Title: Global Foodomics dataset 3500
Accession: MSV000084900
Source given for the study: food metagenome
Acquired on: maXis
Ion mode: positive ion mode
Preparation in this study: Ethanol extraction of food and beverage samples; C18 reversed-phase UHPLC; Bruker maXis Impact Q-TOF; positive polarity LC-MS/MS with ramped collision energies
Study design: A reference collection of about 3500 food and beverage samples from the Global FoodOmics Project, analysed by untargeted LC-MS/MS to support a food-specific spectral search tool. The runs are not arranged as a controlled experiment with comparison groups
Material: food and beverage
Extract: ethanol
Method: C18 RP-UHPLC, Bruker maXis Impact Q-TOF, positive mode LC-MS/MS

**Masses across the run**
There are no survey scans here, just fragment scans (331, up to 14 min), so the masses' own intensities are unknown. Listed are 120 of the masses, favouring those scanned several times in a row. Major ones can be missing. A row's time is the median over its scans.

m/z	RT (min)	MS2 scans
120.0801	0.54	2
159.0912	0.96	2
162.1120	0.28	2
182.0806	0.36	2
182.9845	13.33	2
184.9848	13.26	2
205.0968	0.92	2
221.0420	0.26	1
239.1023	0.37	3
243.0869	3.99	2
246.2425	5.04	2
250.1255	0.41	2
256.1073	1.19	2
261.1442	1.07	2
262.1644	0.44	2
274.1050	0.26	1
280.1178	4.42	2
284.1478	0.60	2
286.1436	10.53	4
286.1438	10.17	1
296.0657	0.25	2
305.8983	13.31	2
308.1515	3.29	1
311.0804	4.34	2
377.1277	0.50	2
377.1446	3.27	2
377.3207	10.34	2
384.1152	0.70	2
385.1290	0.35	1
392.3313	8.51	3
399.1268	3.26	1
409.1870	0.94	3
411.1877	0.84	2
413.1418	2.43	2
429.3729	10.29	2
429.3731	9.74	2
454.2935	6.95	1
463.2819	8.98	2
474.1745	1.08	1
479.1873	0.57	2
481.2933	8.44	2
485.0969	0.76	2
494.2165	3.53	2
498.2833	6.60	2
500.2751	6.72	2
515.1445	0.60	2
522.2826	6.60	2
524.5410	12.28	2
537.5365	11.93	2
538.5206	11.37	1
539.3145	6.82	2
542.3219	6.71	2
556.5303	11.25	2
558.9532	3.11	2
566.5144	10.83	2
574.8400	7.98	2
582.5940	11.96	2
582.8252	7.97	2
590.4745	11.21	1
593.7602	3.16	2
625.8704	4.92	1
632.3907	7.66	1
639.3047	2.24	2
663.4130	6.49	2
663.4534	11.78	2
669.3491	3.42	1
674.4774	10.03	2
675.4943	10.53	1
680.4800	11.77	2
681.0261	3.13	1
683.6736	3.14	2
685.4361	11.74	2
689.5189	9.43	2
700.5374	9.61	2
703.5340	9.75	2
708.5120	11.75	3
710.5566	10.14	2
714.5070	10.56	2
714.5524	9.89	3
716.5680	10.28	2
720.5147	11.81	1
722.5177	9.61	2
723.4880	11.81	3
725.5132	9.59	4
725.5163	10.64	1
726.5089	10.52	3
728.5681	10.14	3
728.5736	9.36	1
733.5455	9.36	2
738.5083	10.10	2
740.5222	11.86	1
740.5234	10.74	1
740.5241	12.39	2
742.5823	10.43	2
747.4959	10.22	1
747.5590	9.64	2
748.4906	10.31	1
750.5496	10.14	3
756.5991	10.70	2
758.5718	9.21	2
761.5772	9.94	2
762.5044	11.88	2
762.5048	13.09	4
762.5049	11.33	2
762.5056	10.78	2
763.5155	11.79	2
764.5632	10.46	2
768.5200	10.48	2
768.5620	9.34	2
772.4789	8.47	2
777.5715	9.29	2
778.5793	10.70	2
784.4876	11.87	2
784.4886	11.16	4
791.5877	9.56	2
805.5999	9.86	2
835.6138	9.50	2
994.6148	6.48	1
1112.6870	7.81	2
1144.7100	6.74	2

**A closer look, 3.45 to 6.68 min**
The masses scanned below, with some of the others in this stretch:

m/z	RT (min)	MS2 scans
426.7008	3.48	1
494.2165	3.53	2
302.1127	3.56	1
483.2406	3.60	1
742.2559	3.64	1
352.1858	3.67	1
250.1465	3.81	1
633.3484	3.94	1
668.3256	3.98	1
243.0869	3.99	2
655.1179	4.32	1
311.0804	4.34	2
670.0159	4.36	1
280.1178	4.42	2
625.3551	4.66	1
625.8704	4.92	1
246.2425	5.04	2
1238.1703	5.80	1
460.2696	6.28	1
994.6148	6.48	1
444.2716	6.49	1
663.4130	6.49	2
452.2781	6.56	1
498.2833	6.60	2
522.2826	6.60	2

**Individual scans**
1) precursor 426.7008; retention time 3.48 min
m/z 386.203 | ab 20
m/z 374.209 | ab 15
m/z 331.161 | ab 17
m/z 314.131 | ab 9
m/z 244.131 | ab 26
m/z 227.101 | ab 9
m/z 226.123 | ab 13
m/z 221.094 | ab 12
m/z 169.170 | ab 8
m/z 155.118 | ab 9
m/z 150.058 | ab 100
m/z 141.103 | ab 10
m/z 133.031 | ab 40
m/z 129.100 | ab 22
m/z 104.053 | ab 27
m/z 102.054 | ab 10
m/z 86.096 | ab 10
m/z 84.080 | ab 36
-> By mass alone: 169.170 C10H21N2+, 155.118 C8H15N2O+, 141.103 C7H13N2O+, 102.054 C4H8NO2+, 86.096 C5H12N+, 84.080 C5H10N+. Possible markers: 84.080 (lysine or pipecolate immonium).

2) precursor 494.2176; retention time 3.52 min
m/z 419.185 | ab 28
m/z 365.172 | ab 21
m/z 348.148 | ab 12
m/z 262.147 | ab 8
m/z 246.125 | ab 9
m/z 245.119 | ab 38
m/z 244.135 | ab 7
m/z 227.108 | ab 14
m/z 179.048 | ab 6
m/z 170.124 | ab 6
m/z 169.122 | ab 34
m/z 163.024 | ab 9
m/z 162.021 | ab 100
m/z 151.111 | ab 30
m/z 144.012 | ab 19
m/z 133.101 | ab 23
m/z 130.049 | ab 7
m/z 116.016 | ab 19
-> C20H36N3O9S+; most likely C20H35N3O9S as [M+H]+. No structure assigned. (p = 0.92). Likely class: Carboxylic acids and derivatives.
Chance of each structure for C20H35N3O9S [M+H]+: NC(CCC(=O)NC(CSC(CCCCCCCO)CC(=O)O)C(=O)NCC(=O)O)C(=O)O (in silico) (0.18); not listed (0.82)
Peak assignments: 116.016: C4H6NOS+; 130.049: C5H8NO3+; 133.101: C10H13+; 151.111: C10H15O+; 162.021: C5H8NO3S+; 169.122: C10H17O2+; 244.135: C12H22NO2S+; 245.119: C12H21O3S+; 262.147: C12H24NO3S+; 365.172: C15H29N2O6S+; 419.185: C18H31N2O7S+

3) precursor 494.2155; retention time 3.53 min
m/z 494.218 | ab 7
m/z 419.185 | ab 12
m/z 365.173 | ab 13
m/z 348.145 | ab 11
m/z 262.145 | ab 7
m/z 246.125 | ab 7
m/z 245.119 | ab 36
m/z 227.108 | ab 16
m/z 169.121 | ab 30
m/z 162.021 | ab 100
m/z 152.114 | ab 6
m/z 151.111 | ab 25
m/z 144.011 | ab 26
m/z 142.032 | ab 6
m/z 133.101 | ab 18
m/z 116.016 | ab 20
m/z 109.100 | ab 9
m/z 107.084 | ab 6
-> C20H36N3O9S+; most likely C20H35N3O9S as [M+H]+. No structure assigned. (p = 0.92). Likely class: Carboxylic acids and derivatives.
Chance of each structure for C20H35N3O9S [M+H]+: NC(CCC(=O)NC(CSC(CCCCCCCO)CC(=O)O)C(=O)NCC(=O)O)C(=O)O (in silico) (0.18); not listed (0.82)
Peak assignments: 107.084: C8H11+; 109.100: C8H13+; 116.016: C4H6NOS+; 133.101: C10H13+; 142.032: C6H8NOS+; 144.011: C5H6NO2S+; 151.111: C10H15O+; 162.021: C5H8NO3S+; 169.121: C10H17O2+; 227.108: C12H19O2S+; 245.119: C12H21O3S+; 262.145: C12H24NO3S+; 365.173: C15H29N2O6S+; 419.185: C18H31N2O7S+; 494.218: C20H36N3O9S+ precursor

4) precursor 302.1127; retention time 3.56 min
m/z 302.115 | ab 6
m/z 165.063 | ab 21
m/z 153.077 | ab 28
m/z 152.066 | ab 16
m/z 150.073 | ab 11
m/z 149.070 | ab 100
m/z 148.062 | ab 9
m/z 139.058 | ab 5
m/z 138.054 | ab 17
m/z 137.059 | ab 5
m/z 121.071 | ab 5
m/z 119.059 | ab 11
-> [M+H]+ of C15H15N3O4; best candidate, uncertain: Cc1ncc(CO)c(C=NNc2ccc(C(=O)O)cc2)c1O. (p = 0.54).
Chance of each structure for C15H15N3O4 [M+H]+: Cc1ncc(CO)c(C=NNc2ccc(C(=O)O)cc2)c1O (0.54); Cc1ncc(CO)c(C=NN=Cc2ccc(O)c(O)c2)c1O (0.06); Cc1ncc(CO)c(C=NNC(=O)c2ccc(O)cc2)c1O (0.04); Cc1ncc(CO)c(C=NNc2cccc(C(=O)O)c2)c1O (0.03); not listed (0.33)
Peak assignments: 119.059: C7H7N2+; 137.059: C8H9O2+; 138.054: C7H8NO2+; 149.070: C8H9N2O+; 152.066: C3H10N3O4+; 302.115: C15H16N3O4+ precursor

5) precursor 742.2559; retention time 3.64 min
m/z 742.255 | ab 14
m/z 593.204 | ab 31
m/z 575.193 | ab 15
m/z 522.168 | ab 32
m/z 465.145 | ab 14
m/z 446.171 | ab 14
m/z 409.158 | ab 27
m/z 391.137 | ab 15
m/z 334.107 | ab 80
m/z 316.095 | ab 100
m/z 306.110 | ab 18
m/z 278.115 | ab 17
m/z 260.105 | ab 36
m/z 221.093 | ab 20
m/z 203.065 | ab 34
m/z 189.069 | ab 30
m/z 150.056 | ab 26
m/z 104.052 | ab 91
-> C27H48N7O11S3+; most likely C27H47N7O11S3 as [M+H]+. No structure assigned. (p = 0.75).
Peak assignments: 104.052: C4H10NS+; 742.255: C27H48N7O11S3+ precursor

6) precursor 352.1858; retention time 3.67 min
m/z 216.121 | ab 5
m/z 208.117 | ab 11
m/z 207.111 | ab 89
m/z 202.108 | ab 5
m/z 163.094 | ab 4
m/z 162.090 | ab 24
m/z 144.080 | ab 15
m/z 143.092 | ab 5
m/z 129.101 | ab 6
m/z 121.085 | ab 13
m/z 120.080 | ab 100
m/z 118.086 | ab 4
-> Likely Ser-Phe-Val, CC(C)C(NC(=O)C(Cc1ccccc1)NC(=O)C(N)CO)C(=O)O or a close isomer (C17H25N3O5, [M+H]+). (p = 0.72). Likely class: Carboxylic acids and derivatives.
Peak assignments: 118.086: C5H12NO2+; 120.080: C8H10N+; 129.101: C6H13N2O+; 144.080: C10H10N+; 162.090: C10H12NO+; 207.111: C11H15N2O2+; 216.121: C10H18NO4+

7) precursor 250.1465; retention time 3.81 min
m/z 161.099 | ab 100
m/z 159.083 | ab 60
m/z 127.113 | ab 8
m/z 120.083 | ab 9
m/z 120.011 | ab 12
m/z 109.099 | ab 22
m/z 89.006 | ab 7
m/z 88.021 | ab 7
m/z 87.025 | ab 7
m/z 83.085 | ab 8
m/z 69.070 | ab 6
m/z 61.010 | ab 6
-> Mass differences fit C3H9NO2 to 159.083. Tentative formulas, best first: C11H24NO3S+ 0.76. If right, neutral C11H23NO3S, [M+H]+. Under C11H24NO3S+: fragment formulas: 161.099 C8H17OS+, 159.083 C8H15OS+, 120.083 C5H14NS+, 120.011 C3H6NO2S+, 109.099 C8H13+, 89.006 C3H5OS+, 88.021 C3H6NS+, 87.025 C4H7S+, 83.085 C6H11+, 69.070 C5H9+, 61.010 C2H5S+.

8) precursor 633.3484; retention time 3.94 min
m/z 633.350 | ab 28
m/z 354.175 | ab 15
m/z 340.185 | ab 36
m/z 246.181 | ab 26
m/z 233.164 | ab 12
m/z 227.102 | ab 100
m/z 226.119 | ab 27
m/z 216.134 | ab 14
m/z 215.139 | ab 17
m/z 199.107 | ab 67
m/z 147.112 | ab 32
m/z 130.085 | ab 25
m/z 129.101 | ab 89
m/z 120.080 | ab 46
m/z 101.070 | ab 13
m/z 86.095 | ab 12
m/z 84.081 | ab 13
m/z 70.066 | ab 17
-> By mass alone: 101.070 C4H9N2O+, 86.095 C5H12N+, 84.081 C5H10N+, 70.066 C4H8N+. Possible markers: 70.066 (proline immonium).

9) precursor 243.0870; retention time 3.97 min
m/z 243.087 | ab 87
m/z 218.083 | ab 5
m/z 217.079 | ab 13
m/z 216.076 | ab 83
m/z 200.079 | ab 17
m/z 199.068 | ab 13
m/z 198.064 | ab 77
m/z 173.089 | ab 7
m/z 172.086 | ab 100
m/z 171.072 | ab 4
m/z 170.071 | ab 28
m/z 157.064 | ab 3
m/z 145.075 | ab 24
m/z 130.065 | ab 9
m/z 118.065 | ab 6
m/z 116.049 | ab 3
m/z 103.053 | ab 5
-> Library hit: lumichrome; C12H10N4O2; [M+H]+; c1c(C)c(C)cc2nc3[nH]c(=O)[nH]c(=O)c3nc12.
Peak assignments: 103.053: C8H7+; 118.065: C8H8N+; 130.065: C9H8N+; 145.075: C9H9N2+; 170.071: C10H8N3+; 172.086: C10H10N3+; 198.064: C11H8N3O+; 200.079: C11H10N3O+; 216.076: C11H10N3O2+; 243.087: C12H11N4O2+ precursor

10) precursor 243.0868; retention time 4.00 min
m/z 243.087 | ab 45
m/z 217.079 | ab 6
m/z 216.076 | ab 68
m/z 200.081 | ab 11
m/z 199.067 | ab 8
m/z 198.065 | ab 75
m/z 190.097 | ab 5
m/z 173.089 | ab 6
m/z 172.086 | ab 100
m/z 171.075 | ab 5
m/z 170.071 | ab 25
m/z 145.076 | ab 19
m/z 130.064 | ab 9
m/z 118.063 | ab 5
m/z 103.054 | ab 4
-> Level 2: lumichrome | C12H10N4O2 | [M+H]+ | Cc1cc2nc3[nH]c(=O)[nH]c(=O)c3nc2cc1C. Class: Pteridines and derivatives.
Peak assignments: 103.054: C8H7+; 118.063: C8H8N+; 130.064: C9H8N+; 145.076: C9H9N2+; 170.071: C10H8N3+; 172.086: C10H10N3+; 198.065: C11H8N3O+; 200.081: C11H10N3O+; 216.076: C11H10N3O2+; 243.087: C12H11N4O2+ precursor

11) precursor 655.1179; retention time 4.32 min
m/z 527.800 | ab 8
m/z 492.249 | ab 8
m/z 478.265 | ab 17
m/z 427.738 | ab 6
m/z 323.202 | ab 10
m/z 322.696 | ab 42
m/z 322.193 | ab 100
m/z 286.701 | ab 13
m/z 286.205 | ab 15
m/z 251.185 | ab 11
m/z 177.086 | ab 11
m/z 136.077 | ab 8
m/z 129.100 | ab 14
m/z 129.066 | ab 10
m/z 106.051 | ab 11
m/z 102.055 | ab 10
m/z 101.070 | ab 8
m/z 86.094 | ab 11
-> By mass alone: 102.055 C4H8NO2+, 101.070 C4H9N2O+.

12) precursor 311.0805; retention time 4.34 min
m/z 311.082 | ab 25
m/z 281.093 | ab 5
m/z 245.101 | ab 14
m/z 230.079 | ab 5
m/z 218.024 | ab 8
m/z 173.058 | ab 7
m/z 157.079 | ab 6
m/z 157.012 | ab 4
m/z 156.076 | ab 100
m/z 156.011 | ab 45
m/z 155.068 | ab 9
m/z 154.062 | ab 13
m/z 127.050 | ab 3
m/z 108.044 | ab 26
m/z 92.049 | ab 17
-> Likely Sulfadimethoxine, COc1cc(NS(=O)(=O)c2ccc(N)cc2)nc(OC)n1 (C12H14N4O4S, [M+H]+). (p = 0.79). Likely class: Benzene and substituted derivatives.
Chance of each structure for C12H14N4O4S [M+H]+: Sulfadimethoxine, COc1cc(NS(=O)(=O)c2ccc(N)cc2)nc(OC)n1 (0.79); sulphamoprine, COc1cc(OC)nc(NS(=O)(=O)c2ccc(N)cc2)n1 (0.09); Sulfadoxine, COc1ncnc(NS(=O)(=O)c2ccc(N)cc2)c1OC (0.05); not listed (0.07)
Peak assignments: 92.049: C6H6N+ (*c1ccc(N)cc1); 108.044: C6H6NO+; 156.011: C6H6NO2S+ (*S(=O)(=O)c1ccc(N)cc1); 156.076: C6H10N3O2+ (*Nc1cc(OC)nc(OC)n1); 218.024: C6H8N3O4S+ (*S(=O)(=O)Nc1cc(OC)nc(OC)n1); 245.101: C12H13N4O2+; 311.082: C12H15N4O4S+ precursor

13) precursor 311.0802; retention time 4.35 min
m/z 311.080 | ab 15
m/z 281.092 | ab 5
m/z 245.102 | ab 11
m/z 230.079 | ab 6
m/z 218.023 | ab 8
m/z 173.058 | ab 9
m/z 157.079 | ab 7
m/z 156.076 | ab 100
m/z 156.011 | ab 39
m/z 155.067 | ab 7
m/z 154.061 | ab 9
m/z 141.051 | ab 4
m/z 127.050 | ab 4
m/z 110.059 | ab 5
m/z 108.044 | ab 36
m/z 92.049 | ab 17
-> Likely Sulfadimethoxine, COc1cc(NS(=O)(=O)c2ccc(N)cc2)nc(OC)n1 (C12H14N4O4S, [M+H]+). (p = 0.79). Likely class: Benzene and substituted derivatives.
Chance of each structure for C12H14N4O4S [M+H]+: Sulfadimethoxine, COc1cc(NS(=O)(=O)c2ccc(N)cc2)nc(OC)n1 (0.79); sulphamoprine, COc1cc(OC)nc(NS(=O)(=O)c2ccc(N)cc2)n1 (0.09); Sulfadoxine, COc1ncnc(NS(=O)(=O)c2ccc(N)cc2)c1OC (0.05); not listed (0.07)
Peak assignments: 92.049: C6H6N+ (*c1ccc(N)cc1); 108.044: C6H6NO+; 110.059: C6H8NO+; 127.050: C5H7N2O2+; 154.061: C6H8N3O2+ (*Nc1cc(OC)nc(OC)n1); 156.011: C6H6NO2S+ (*S(=O)(=O)c1ccc(N)cc1); 156.076: C6H10N3O2+ (*Nc1cc(OC)nc(OC)n1); 218.023: C6H8N3O4S+ (*S(=O)(=O)Nc1cc(OC)nc(OC)n1); 245.102: C12H13N4O2+; 311.080: C12H15N4O4S+ precursor

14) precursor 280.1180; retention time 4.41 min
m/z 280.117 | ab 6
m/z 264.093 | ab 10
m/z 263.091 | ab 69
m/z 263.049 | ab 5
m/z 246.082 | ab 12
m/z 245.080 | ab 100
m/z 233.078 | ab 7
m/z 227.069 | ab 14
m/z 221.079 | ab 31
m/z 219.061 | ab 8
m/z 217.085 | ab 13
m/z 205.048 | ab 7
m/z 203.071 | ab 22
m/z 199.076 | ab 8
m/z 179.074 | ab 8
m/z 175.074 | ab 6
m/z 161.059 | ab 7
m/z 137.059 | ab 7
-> Ion formula C14H18NO5+; adduct and structure open. (p = 1.00).
Peak assignments: 137.059: C8H9O2+; 161.059: C10H9O2+; 175.074: C11H11O2+; 203.071: C12H11O3+; 205.048: C11H9O4+; 217.085: C13H13O3+; 221.079: C12H13O4+; 227.069: C14H11O3+; 233.078: C13H13O4+; 245.080: C14H13O4+; 263.091: C14H15O5+; 280.117: C14H18NO5+ precursor

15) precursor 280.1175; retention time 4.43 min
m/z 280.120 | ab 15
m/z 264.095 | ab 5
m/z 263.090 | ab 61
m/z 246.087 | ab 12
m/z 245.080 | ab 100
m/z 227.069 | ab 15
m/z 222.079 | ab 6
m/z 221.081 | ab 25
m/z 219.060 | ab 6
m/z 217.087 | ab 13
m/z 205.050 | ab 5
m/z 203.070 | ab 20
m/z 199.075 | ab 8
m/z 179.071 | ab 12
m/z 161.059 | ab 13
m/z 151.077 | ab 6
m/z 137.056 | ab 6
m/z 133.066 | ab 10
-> Ion formula C14H18NO5+; adduct and structure open. (p = 1.00).
Peak assignments: 161.059: C10H9O2+; 199.075: C13H11O2+; 203.070: C12H11O3+; 205.050: C11H9O4+; 217.087: C13H13O3+; 221.081: C12H13O4+; 227.069: C14H11O3+; 245.080: C14H13O4+; 263.090: C14H15O5+

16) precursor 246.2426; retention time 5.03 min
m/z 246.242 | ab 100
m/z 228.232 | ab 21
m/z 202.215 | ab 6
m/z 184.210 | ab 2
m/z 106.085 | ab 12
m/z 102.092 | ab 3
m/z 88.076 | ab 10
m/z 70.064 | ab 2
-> Ion formula C14H32NO2+; adduct and structure open. (p = 1.00). Likely class: Fatty Acyls.
Peak assignments: 202.215: C12H28NO+; 228.232: C14H30NO+; 246.242: C14H32NO2+ precursor

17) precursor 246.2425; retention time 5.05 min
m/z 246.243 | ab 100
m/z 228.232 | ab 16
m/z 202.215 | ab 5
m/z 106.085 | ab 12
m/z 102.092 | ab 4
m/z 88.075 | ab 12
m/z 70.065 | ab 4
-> Ion formula C14H32NO2+; adduct and structure open. (p = 1.00).
Peak assignments: 202.215: C12H28NO+; 228.232: C14H30NO+; 246.243: C14H32NO2+ precursor

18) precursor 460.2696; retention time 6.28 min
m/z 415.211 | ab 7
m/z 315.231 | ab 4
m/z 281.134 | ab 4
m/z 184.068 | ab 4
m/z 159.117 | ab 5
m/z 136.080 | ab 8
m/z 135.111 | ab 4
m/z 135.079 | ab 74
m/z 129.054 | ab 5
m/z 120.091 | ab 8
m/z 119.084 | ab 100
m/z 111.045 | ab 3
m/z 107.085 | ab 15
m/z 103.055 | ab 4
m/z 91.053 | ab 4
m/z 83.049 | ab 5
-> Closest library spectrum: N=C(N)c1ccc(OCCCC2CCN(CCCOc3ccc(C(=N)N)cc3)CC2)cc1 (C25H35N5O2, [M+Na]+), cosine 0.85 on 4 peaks; too weak to name it.

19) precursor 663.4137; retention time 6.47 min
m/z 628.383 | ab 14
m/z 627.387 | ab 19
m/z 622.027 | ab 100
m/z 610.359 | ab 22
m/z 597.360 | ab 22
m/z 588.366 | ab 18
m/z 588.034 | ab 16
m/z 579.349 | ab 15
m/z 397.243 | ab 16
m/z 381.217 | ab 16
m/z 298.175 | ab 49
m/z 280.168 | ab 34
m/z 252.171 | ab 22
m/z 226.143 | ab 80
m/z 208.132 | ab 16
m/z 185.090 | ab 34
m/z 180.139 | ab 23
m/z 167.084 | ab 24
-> Mass differences fit 2 H2O to 627.387.

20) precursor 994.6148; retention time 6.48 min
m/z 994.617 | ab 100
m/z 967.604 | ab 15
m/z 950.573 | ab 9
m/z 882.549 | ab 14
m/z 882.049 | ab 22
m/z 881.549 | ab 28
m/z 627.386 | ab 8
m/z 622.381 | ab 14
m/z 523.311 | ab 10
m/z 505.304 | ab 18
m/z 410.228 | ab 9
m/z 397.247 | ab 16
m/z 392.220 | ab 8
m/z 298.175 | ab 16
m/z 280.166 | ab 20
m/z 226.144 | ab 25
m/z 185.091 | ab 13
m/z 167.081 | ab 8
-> Ion formula probably C50H94NO14P2+. This ion alone may not settle the call. (p = 0.69).
Peak assignments: 167.081: C6H16O3P+; 185.091: C6H18O4P+; 226.144: C12H20NO3+; 298.175: C12H29NO5P+; 397.247: C22H38O4P+; 967.604: C49H93O14P2+; 994.617: C50H94NO14P2+ precursor

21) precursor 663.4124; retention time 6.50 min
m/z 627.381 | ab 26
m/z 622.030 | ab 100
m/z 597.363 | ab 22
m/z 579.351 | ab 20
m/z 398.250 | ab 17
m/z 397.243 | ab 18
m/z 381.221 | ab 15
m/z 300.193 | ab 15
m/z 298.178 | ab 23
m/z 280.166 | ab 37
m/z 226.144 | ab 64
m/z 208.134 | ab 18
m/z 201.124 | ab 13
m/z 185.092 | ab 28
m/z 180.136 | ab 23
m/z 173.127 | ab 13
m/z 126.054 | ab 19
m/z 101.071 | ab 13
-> By mass alone: 101.071 C4H9N2O+.

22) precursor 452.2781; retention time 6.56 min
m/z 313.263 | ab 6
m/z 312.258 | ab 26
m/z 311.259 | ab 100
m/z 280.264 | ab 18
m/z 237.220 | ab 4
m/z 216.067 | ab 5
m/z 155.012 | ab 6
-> LPE 16:1, C21H42NO7P, [M+H]+; lysophosphatidylethanolamine by its class-specific fragments. Double-bond position and branching are not determined.
Peak assignments: 237.220: C16H29O+; 280.264: C18H34NO+; 311.259: C19H35O3+

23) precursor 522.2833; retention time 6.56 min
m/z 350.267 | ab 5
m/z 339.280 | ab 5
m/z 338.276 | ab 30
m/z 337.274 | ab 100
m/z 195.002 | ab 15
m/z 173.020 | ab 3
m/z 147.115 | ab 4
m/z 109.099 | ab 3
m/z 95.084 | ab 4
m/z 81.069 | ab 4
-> Ion formula C24H45NO9P+; adduct and structure open. (p = 1.00).
Peak assignments: 81.069: C6H9+; 337.274: C21H37O3+; 350.267: C21H36NO3+

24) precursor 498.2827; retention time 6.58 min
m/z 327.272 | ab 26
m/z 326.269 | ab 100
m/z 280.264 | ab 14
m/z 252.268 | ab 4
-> Tentatively CCCCCCCCCCCCCCCC(=O)NC(COP(=O)(O)OCC(O)CO)C(=O)O or a related isomer (C22H44NO9P, [M+H]+). (p = 0.66).
Peak assignments: 280.264: C18H34NO+; 326.269: C19H36NO3+

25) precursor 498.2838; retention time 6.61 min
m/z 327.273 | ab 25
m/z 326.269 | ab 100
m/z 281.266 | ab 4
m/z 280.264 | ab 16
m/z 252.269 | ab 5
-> Tentatively CCCCCCCCCCCCCCCC(=O)NC(COP(=O)(O)OCC(O)CO)C(=O)O or a related isomer (C22H44NO9P, [M+H]+). (p = 0.66).
Peak assignments: 252.269: C17H34N+; 280.264: C18H34NO+; 326.269: C19H36NO3+

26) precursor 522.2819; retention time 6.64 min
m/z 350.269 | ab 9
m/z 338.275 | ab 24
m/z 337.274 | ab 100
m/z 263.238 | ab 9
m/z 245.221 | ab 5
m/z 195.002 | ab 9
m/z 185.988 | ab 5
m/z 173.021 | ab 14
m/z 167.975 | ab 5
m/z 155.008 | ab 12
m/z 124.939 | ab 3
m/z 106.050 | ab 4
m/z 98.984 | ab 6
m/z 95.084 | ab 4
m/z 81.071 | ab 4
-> Ion formula C24H45NO9P+; adduct and structure open. (p = 1.00). Likely class: Glycerophospholipids.
Peak assignments: 98.984: H4O4P+; 106.050: C3H8NO3+; 155.008: C3H8O5P+; 173.021: C3H10O6P+; 337.274: C21H37O3+; 350.269: C21H36NO3+

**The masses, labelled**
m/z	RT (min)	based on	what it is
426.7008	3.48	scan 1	no label
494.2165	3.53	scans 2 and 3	probably C20H35N3O9S [M+H]+
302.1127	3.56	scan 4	tentatively Cc1ncc(CO)c(C=NNc2ccc(C(=O)O)cc2)c1O, C15H15N3O4 [M+H]+
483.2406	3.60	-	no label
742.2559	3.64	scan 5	probably C27H47N7O11S3 [M+H]+
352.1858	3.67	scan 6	likely Ser-Phe-Val or an isomer, C17H25N3O5 [M+H]+
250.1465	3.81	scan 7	no label
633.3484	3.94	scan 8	no label
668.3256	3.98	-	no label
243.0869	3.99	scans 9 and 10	putatively lumichrome, C12H10N4O2 [M+H]+
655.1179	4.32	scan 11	no label
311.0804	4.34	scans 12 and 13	likely Sulfadimethoxine, C12H14N4O4S [M+H]+, often an added standard
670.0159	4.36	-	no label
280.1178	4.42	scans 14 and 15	C14H18NO5+
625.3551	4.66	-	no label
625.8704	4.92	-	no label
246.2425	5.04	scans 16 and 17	C14H32NO2+
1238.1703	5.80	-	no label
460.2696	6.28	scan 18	no label
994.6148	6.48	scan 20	tentatively C50H94NO14P2+
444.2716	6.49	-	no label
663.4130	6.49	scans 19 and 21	no label
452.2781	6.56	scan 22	LPE 16:1, C21H42NO7P [M+H]+
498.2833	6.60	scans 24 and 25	tentatively CCCCCCCCCCCCCCCC(=O)NC(COP(=O)(O)OCC(O)CO)C(=O)O or an isomer, C22H44NO9P [M+H]+
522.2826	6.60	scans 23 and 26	C24H45NO9P+